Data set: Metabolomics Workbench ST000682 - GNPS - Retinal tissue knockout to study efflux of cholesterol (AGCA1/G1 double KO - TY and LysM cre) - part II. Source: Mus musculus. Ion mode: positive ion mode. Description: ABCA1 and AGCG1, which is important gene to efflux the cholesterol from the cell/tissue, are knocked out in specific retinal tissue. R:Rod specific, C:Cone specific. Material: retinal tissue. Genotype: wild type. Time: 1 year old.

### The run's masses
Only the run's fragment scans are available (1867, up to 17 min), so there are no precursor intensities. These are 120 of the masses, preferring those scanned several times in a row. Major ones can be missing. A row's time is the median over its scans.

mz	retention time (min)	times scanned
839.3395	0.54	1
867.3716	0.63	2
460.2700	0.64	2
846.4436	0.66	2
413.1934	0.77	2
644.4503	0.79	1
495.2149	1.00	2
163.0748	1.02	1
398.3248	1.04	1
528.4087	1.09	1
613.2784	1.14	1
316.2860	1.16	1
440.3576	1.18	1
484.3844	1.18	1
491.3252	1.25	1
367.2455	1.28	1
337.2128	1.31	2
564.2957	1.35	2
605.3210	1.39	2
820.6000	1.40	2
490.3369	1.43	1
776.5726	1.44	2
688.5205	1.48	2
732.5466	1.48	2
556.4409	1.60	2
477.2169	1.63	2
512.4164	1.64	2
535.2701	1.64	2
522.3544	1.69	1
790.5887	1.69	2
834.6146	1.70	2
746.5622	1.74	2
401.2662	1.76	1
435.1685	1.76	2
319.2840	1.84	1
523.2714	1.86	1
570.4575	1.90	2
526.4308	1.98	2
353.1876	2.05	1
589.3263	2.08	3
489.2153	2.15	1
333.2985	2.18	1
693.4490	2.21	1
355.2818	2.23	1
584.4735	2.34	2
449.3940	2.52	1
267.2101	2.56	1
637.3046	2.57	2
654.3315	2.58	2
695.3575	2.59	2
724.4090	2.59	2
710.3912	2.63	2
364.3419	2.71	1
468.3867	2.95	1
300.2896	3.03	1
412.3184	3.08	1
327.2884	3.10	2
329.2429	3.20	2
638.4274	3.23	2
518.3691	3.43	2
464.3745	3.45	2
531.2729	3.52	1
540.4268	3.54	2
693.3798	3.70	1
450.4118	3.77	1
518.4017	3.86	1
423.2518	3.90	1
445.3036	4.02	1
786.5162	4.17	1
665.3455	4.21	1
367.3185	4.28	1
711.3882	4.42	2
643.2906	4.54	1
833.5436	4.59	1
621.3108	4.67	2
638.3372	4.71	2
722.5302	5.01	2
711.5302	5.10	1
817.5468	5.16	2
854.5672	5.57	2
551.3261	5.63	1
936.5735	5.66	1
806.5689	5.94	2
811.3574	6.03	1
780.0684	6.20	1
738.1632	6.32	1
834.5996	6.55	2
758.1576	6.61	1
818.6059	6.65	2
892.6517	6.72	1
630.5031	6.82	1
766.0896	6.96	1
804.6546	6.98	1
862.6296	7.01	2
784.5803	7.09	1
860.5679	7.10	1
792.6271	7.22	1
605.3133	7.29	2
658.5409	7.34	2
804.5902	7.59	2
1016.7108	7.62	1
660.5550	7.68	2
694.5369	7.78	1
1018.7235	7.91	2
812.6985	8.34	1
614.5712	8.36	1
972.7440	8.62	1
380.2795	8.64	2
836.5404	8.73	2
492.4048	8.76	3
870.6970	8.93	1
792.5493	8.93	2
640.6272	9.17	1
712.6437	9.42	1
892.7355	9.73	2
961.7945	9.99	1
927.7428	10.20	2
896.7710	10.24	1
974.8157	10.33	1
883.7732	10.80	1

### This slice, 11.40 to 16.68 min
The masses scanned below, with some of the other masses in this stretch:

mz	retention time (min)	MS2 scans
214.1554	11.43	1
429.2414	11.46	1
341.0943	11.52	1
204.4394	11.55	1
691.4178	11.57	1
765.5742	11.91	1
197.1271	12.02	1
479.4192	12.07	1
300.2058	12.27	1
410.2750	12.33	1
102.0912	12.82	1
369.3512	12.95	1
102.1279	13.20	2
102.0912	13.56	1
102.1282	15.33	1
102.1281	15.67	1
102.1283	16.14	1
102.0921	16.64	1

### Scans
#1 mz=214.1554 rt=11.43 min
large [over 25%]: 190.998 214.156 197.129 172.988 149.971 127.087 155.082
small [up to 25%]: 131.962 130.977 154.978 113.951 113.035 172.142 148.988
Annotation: Tentative composition C10H20N3O2+. This spectrum alone may not be enough to confirm it. Some main peaks are unassigned, so the spectrum may be mixed.

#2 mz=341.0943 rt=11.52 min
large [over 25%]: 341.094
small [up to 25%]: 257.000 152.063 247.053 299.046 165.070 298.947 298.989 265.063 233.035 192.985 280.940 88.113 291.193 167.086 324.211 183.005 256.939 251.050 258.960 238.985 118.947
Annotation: Tentative composition C19H18O4P+.
Candidates for C19H17O4P [M+H]+, with the chance of each:
(4-methylphenyl) diphenyl phosphate, Cc1ccc(OP(=O)(Oc2ccccc2)Oc2ccccc2)cc1 (0.39)
other (0.61)
Assigned peaks:
m/z 152.063 C12H8+•
m/z 165.070 C13H9+
m/z 167.086 C13H11+
m/z 247.053 C13H12O3P+ (loss of C6H6O)
m/z 265.063 C13H14O4P+ (loss of C6H4)
m/z 299.046 C16H12O4P+ (loss of C3H6)
m/z 341.094 precursor

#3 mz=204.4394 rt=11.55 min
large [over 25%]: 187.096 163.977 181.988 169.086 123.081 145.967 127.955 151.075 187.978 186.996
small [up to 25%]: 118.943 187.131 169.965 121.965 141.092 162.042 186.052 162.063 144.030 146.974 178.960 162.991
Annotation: No formula scored well. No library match.

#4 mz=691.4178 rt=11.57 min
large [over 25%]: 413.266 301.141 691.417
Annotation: Ion formula C40H60NaO8+; adduct and structure open.
Assigned peaks:
m/z 301.141 C16H22NaO4+
m/z 413.266 C24H38NaO4+
m/z 691.417 precursor

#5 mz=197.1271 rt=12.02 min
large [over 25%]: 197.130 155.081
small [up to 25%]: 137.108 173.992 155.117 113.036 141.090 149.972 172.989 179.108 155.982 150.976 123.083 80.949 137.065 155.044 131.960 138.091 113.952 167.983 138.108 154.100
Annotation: Tentative composition C10H17N2O2+. This spectrum alone may not be enough to confirm it.
Assigned peaks:
m/z 113.036 C4H5N2O2+ (loss of C6H12)
m/z 137.108 C8H13N2+ (loss of C2H4O2)
m/z 138.091 C8H12NO+ (loss of C2H5NO)
m/z 141.090 C8H13O2+ (loss of C2H4N2)
m/z 155.081 C7H11N2O2+ (loss of C3H6)
m/z 197.130 precursor

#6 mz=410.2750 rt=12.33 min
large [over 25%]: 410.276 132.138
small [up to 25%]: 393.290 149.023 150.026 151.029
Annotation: Fragments with one fitting formula: 132.138 C7H18NO+. No formula scored well. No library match.

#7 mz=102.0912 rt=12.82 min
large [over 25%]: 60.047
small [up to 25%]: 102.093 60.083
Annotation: Tentative composition C5H12NO+. Some main peaks are unassigned, so the spectrum may be mixed.

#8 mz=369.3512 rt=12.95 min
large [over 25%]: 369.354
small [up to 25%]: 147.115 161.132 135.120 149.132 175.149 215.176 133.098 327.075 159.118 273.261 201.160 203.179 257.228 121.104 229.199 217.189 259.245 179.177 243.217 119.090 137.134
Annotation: Tentative composition C27H45+. A better scan would help confirm this.

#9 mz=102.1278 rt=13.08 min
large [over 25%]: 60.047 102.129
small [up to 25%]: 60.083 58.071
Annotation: Tentative composition C6H16N+. Some main peaks are unassigned, so the spectrum may be mixed.

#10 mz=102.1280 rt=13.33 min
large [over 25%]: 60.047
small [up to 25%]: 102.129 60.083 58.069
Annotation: Tentative composition C6H16N+. Some main peaks are unassigned, so the spectrum may be mixed.

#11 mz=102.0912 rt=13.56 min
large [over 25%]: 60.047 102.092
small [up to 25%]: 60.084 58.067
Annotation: Tentative composition C5H12NO+. Some main peaks are unassigned, so the spectrum may be mixed.

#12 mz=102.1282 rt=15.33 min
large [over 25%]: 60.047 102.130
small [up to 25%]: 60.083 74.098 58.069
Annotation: Tentative composition C6H16N+. Some main peaks are unassigned, so the spectrum may be mixed.

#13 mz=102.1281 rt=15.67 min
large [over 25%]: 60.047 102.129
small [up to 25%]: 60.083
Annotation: Tentative composition C6H16N+. Some main peaks are unassigned, so the spectrum may be mixed.

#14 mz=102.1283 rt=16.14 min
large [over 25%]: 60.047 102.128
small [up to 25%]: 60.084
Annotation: Tentative composition C6H16N+. Some main peaks are unassigned, so the spectrum may be mixed.

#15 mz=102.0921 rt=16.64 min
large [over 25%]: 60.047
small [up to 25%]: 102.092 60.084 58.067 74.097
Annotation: Tentative composition C5H12NO+. Some main peaks are unassigned, so the spectrum may be mixed.

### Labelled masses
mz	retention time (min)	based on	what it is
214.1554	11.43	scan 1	tentatively C10H20N3O2+ (the spectrum may be mixed)
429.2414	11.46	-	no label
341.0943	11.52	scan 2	tentatively C19H18O4P+
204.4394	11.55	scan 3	no label
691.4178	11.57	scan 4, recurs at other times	C40H60NaO8+ (perhaps background, or a peak's tail)
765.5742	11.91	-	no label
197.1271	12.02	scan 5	tentatively C10H17N2O2+
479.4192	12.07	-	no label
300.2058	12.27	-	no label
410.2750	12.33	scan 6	no label
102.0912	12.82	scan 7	tentatively C5H12NO+ (the spectrum may be mixed)
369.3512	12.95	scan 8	tentatively C27H45+
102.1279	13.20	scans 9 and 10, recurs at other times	tentatively C6H16N+ (the spectrum may be mixed) (perhaps background, or a peak's tail)
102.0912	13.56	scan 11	tentatively C5H12NO+ (the spectrum may be mixed)
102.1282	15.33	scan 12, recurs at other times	tentatively C6H16N+ (the spectrum may be mixed) (perhaps background, or a peak's tail)
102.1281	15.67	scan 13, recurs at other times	tentatively C6H16N+ (the spectrum may be mixed) (perhaps background, or a peak's tail)
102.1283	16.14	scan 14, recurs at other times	tentatively C6H16N+ (the spectrum may be mixed) (perhaps background, or a peak's tail)
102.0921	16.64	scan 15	tentatively C5H12NO+ (the spectrum may be mixed)